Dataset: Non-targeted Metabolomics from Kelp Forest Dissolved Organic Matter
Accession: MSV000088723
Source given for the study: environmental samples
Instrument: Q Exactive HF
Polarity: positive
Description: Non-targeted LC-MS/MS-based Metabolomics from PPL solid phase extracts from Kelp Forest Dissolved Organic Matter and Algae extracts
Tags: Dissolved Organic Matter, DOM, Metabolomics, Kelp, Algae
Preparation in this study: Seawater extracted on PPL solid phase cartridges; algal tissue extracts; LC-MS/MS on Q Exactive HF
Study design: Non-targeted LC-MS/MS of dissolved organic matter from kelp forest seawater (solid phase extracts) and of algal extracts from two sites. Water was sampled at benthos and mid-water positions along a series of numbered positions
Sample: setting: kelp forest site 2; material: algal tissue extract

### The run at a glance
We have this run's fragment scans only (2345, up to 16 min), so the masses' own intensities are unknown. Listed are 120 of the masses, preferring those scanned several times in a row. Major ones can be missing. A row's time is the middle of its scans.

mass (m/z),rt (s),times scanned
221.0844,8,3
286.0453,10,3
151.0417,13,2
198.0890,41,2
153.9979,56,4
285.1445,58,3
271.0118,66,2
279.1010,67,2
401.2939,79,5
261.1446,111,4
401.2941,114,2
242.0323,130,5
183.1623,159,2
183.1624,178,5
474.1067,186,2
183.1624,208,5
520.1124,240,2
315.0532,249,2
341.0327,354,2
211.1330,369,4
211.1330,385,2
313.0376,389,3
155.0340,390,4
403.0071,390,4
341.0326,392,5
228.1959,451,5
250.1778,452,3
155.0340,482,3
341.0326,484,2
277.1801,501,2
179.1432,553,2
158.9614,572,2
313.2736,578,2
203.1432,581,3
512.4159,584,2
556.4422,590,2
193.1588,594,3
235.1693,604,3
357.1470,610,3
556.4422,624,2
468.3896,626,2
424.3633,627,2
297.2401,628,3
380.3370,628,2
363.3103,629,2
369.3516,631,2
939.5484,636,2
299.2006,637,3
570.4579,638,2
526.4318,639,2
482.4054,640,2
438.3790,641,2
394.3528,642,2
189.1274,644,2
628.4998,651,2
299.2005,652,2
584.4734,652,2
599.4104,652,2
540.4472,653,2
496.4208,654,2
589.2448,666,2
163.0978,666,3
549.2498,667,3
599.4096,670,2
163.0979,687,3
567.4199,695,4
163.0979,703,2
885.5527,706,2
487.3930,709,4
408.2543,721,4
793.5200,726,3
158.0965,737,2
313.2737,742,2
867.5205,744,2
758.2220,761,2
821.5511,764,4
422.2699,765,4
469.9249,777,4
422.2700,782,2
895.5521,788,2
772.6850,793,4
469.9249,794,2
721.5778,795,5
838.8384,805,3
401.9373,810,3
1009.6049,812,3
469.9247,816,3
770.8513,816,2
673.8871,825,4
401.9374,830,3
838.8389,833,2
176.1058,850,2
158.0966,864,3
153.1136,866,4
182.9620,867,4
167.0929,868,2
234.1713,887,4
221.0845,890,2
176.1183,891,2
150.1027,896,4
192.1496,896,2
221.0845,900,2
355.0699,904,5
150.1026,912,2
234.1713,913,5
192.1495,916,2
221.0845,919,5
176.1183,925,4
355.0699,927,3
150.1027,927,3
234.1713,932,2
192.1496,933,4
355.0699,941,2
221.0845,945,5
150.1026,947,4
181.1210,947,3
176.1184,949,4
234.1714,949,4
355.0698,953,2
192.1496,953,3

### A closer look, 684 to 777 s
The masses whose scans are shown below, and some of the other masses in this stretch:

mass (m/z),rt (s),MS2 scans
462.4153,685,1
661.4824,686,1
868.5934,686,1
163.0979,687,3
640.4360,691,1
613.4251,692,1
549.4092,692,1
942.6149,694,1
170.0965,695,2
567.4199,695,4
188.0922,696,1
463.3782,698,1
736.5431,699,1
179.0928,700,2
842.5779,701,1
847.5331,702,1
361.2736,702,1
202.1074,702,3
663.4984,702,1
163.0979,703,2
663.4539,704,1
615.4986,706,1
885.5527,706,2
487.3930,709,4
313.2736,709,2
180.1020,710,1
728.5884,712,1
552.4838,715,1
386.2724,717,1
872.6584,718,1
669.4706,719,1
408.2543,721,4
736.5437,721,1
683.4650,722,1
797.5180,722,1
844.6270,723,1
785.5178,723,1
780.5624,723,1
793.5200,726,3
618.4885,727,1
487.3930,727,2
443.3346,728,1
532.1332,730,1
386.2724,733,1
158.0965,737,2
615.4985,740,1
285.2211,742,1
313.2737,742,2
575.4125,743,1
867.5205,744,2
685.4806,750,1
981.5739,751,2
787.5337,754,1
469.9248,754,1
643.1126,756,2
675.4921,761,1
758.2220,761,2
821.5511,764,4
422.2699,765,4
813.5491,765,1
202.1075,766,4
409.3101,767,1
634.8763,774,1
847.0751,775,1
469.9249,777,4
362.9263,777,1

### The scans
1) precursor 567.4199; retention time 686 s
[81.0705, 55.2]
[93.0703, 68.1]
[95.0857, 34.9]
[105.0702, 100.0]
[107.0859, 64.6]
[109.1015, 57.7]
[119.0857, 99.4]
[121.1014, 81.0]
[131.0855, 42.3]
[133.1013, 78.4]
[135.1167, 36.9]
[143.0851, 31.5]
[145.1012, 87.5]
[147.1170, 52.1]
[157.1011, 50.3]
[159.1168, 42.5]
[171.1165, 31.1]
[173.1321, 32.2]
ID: Fragment formulas: 119.0857 C9H11+, 105.0702 C8H9+. Ion formula C40H55O2+; adduct and structure open. Class: Prenol lipids.

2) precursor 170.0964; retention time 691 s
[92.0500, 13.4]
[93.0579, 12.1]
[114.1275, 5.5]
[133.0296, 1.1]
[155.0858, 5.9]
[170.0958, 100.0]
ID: Ion formula C12H12N+; adduct and structure open. Class: Benzene and substituted derivatives.

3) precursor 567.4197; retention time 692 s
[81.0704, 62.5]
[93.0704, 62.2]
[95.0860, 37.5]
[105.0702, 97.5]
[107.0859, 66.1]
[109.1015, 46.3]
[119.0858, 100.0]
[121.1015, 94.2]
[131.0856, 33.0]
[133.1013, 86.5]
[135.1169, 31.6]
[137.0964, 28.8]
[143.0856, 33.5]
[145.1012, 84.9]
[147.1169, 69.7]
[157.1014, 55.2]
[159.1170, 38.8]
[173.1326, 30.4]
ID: Ion formula C40H55O2+; adduct and structure open. Class: Prenol lipids.

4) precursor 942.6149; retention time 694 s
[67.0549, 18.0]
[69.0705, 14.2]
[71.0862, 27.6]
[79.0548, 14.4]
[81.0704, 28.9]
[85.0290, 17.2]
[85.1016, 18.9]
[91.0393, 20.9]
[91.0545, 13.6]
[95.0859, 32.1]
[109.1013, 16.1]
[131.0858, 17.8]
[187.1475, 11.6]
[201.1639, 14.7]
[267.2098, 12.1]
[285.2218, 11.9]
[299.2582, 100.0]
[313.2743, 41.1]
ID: Fragments with one fitting formula: 95.0859 C7H11+, 91.0393 C3H7O3+, 85.1016 C6H13+, 81.0704 C6H9+, 71.0862 C5H11+.

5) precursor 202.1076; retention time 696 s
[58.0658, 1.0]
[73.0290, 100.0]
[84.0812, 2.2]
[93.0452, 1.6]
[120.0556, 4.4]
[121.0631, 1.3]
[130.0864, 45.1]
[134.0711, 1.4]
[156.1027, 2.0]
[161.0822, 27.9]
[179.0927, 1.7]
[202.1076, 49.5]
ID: Ion formula C9H16NO4+; adduct and structure open. Class: Carboxylic acids and derivatives.

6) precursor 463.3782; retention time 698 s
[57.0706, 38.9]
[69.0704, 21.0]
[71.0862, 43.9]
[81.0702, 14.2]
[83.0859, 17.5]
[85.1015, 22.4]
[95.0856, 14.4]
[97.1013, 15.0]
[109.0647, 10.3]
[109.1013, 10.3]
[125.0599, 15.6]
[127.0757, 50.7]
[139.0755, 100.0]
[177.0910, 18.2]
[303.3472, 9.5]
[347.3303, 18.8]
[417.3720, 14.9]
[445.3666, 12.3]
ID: Ion formula C29H51O4+; adduct and structure open.
Chance of each structure for C29H50O4 [M+H]+: CC1=C(C)C(=O)C2(CCC(C)(O)CCCC(C)CCCC(C)CCCC(C)C)OC2(C)C1=O (13%); Alpha-Tocospiro A, CC(=O)C1(O)C(C)=C(C)C(=O)C12CCC(C)(CCCC(C)CCCC(C)CCCC(C)C)O2 (13%); CC1=C(CCC(C)(O)CCCC(C)CCCC(C)CCCC(C)C)C(=O)C2(C)OC2(C)C1=O (10%); CC1=C2CCC(C)(CCCC(C)CCCC(C)CCCC(C)C)OC23OC3(C)C(C)(O)C1=O (8%); CC1=C(C)C(=O)C2(C)OC(C)(CCCC(C)CCCC(C)CCCC(C)C)CCC2(O)C1=O (7%); not listed (49%)

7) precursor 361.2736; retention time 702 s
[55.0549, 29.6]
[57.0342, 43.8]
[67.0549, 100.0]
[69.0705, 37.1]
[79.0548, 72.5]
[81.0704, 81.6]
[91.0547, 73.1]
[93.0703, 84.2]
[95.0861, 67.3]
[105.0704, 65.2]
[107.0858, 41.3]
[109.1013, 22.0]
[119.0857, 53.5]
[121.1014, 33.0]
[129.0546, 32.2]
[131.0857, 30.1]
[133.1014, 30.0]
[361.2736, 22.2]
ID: Ion formula C23H37O3+; adduct and structure open.

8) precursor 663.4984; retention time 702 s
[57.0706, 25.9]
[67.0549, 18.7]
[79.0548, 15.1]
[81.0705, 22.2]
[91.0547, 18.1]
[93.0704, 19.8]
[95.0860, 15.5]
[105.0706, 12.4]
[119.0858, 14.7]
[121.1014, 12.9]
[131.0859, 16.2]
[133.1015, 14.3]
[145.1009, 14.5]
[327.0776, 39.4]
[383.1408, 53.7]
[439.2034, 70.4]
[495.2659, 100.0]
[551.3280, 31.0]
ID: Ion formula probably C43H67O5+. A better scan would help confirm this.

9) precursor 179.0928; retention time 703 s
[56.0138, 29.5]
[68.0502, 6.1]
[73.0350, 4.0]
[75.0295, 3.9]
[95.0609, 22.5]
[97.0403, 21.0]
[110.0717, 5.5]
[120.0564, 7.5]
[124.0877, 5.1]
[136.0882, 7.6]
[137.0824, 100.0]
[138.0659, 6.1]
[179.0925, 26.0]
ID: Neutral losses: C2H2O to 137.0824. Assigned ions: 137.0824 C6H9N4+, 136.0882 C7H10N3+, 120.0564 C6H6N3+, 97.0403 C4H5N2O+, 95.0609 C5H7N2+, 56.0138 C2H2NO+. Ion formula probably C8H11N4O+.

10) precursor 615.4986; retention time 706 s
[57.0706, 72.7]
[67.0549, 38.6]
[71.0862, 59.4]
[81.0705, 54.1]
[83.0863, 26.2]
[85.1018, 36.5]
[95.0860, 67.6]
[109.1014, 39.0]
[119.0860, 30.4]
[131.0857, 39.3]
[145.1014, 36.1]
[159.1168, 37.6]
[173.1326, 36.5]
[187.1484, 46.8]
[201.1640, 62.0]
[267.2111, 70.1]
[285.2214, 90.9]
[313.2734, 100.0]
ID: Fragment formulas: 285.2214 C20H29O+, 57.0706 C4H9+. Ion formula C39H67O5+; adduct and structure open.

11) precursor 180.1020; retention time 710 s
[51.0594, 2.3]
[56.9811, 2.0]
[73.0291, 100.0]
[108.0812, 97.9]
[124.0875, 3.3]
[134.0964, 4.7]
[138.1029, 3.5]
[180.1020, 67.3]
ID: Fragment formulas: 108.0812 C7H10N+, 73.0291 C3H5O2+. Ion formula C10H14NO2+; adduct and structure open.

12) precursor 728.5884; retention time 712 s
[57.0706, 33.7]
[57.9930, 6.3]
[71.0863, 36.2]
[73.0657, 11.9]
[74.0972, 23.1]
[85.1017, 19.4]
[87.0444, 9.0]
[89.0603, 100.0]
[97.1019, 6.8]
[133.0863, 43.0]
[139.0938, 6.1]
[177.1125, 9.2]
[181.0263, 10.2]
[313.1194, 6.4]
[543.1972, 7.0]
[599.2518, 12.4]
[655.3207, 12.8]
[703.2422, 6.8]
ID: Fragments: 85.1017 C6H13+, 73.0657 C4H9O+, 71.0863 C5H11+, 57.0706 C4H9+. Ion formula C38H82NO11+; adduct and structure open. Class: Organooxygen compounds.

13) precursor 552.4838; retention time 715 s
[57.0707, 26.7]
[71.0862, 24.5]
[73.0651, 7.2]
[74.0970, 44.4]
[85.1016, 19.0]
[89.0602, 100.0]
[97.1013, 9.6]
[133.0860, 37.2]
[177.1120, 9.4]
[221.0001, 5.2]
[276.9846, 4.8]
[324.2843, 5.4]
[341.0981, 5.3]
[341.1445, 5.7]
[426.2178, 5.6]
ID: Ion formula C30H66NO7+; adduct and structure open. Class: Organooxygen compounds.

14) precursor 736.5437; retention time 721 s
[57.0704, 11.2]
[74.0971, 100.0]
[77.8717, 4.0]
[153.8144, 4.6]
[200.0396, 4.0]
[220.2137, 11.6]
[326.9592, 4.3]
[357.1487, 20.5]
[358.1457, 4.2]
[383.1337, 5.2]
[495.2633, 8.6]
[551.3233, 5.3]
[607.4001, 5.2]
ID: Fragments with one fitting formula: 74.0971 C4H12N+, 57.0704 C4H9+.

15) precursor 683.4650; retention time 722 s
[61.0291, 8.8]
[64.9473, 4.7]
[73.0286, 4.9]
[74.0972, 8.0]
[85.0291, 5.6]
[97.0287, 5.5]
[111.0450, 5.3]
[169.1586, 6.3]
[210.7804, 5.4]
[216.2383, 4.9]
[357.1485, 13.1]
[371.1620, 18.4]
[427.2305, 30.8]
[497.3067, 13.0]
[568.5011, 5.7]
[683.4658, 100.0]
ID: Fragments with one fitting formula: 97.0287 C5H5O2+, 85.0291 C4H5O2+, 73.0286 C3H5O2+.

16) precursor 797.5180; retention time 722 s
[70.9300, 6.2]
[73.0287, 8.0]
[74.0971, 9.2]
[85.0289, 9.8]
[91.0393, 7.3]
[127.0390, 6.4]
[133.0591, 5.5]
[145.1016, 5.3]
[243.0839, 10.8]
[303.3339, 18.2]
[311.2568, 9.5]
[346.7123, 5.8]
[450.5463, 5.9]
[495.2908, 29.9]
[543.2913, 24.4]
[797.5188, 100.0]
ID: Fragments with one fitting formula: 127.0390 C6H7O3+, 91.0393 C3H7O3+, 85.0289 C4H5O2+, 74.0971 C4H12N+, 73.0287 C3H5O2+.

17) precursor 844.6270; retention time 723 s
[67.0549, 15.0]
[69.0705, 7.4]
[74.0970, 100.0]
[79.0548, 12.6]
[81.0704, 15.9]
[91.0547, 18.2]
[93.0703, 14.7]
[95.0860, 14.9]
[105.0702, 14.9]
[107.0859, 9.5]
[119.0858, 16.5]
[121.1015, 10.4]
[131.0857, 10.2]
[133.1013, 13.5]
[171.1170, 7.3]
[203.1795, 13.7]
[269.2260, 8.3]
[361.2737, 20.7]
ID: Fragments with one fitting formula: 119.0858 C9H11+, 91.0547 C7H7+, 81.0704 C6H9+, 74.0970 C4H12N+, 67.0549 C5H7+.

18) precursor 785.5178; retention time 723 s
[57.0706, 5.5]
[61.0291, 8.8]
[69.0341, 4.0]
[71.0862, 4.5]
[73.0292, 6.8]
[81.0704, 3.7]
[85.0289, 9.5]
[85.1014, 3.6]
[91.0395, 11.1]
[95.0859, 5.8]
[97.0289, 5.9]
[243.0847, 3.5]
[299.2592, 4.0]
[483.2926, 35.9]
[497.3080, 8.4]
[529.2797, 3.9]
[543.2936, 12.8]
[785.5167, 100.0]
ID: Fragments with one fitting formula: 97.0289 C5H5O2+, 95.0859 C7H11+, 91.0395 C3H7O3+, 85.0289 C4H5O2+, 69.0341 C4H5O+.

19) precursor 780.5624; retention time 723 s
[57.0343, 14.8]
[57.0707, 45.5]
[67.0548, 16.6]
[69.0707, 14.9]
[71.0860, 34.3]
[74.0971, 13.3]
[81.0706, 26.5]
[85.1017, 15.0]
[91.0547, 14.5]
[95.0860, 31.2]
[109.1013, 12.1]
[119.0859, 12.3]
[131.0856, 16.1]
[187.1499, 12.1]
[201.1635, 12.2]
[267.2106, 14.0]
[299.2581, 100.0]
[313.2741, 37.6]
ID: Fragments with one fitting formula: 131.0856 C10H11+, 95.0860 C7H11+, 85.1017 C6H13+, 71.0860 C5H11+, 67.0548 C5H7+.

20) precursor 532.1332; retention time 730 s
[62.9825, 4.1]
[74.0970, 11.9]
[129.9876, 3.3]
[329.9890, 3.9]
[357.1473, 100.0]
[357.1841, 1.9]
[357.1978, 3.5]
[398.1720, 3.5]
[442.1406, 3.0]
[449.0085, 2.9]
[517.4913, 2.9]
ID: Fragments with one fitting formula: 74.0970 C4H12N+. Formula candidates: C26H27N3NaO4S2+, score 0.11.

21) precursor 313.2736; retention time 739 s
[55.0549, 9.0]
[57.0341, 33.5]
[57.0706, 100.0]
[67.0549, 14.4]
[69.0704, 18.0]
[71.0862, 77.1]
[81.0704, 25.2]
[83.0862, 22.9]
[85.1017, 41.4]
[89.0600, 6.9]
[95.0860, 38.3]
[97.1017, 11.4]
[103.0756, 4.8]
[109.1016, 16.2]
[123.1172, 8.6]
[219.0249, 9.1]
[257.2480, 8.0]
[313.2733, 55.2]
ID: Probably MG 16:0, C19H38O4, as [M+H-H2O]+.

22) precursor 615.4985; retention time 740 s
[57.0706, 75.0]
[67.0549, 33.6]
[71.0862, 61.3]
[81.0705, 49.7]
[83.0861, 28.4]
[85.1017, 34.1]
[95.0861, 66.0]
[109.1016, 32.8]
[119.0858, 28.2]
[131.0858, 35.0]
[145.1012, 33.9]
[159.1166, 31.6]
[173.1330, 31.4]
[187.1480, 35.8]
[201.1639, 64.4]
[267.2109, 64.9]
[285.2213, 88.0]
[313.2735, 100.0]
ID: Assigned product ions: 285.2213 C20H29O+, 95.0861 C7H11+, 57.0706 C4H9+. Ion formula C39H67O5+; adduct and structure open.

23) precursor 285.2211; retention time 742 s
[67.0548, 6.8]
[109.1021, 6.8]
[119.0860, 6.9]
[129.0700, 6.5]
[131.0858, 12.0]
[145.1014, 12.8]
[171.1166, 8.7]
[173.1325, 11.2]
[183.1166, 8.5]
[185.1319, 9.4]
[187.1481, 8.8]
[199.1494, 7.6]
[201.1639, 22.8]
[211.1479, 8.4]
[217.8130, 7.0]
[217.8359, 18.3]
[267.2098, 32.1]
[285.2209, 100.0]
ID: Assigned product ions: 201.1639 C15H21+, 145.1014 C11H13+, 131.0858 C10H11+. Ion formula C20H29O+; adduct and structure open.

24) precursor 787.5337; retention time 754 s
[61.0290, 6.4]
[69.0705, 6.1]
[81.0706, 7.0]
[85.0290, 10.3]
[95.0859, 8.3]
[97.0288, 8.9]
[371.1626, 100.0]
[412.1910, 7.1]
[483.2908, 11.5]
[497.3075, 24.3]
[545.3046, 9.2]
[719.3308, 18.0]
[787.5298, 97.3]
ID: Fragments with one fitting formula: 97.0288 C5H5O2+, 95.0859 C7H11+, 85.0290 C4H5O2+, 81.0706 C6H9+, 61.0290 C2H5O2+.

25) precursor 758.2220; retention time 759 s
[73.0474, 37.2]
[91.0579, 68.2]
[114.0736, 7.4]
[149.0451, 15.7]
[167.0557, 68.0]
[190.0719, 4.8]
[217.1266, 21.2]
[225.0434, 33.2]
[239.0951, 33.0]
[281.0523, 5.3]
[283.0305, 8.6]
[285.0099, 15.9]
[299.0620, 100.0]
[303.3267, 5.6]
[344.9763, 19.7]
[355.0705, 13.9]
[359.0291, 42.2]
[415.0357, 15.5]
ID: Reads as siloxane background ion.

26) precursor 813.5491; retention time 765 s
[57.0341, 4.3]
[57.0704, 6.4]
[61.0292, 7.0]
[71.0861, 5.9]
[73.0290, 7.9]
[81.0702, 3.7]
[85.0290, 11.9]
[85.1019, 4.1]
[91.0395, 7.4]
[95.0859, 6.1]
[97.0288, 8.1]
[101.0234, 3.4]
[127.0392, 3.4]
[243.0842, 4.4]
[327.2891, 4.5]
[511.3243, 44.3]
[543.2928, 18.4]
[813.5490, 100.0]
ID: Fragments with one fitting formula: 97.0288 C5H5O2+, 91.0395 C3H7O3+, 85.0290 C4H5O2+, 73.0290 C3H5O2+, 57.0704 C4H9+.

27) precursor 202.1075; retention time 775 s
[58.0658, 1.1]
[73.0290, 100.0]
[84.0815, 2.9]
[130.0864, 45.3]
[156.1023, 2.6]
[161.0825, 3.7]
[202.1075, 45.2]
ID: Ion formula C9H16NO4+; adduct and structure open. Class: Carboxylic acids and derivatives.

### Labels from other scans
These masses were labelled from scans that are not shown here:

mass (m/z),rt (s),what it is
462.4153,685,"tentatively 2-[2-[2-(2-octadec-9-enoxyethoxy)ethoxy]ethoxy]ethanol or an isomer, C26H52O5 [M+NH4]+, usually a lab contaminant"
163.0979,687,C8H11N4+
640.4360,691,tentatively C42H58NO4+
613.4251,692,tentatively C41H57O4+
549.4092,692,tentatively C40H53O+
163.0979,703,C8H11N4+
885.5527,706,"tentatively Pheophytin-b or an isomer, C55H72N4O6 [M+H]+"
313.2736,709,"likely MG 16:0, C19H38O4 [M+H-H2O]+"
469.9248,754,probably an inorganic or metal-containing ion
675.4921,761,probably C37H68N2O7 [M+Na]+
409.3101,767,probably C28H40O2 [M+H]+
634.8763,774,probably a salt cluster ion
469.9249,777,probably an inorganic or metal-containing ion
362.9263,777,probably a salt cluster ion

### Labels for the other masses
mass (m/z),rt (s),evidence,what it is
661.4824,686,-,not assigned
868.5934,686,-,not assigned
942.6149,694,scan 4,not assigned
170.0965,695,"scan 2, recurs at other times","C12H12N+ (perhaps background, or a peak's tail)"
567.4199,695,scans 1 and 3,C40H55O2+
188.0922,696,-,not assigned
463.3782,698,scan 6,C29H51O4+
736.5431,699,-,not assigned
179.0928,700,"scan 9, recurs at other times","tentatively C8H11N4O+ (perhaps background, or a peak's tail)"
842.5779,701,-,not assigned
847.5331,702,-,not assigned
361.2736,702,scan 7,C23H37O3+
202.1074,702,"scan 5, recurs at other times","C9H16NO4+ (perhaps background, or a peak's tail)"
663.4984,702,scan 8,tentatively C43H67O5+
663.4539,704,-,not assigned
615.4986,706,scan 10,C39H67O5+
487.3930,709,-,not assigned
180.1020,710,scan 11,C10H14NO2+
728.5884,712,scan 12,C38H82NO11+
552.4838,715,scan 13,C30H66NO7+
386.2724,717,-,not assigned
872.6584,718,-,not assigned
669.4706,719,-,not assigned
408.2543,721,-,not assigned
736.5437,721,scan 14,not assigned
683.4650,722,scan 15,not assigned
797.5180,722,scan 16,not assigned
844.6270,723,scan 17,not assigned
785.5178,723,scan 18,not assigned
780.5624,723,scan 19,not assigned
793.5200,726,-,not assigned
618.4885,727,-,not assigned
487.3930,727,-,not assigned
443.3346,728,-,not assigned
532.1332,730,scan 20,not assigned
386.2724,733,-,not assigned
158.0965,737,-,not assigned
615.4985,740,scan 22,C39H67O5+
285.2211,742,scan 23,C20H29O+
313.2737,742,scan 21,"likely MG 16:0, C19H38O4 [M+H-H2O]+"
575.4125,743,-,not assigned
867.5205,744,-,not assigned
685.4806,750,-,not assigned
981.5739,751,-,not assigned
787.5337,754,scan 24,not assigned
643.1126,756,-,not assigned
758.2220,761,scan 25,probably a siloxane background ion
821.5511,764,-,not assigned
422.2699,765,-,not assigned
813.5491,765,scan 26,not assigned
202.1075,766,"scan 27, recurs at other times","C9H16NO4+ (perhaps background, or a peak's tail)"
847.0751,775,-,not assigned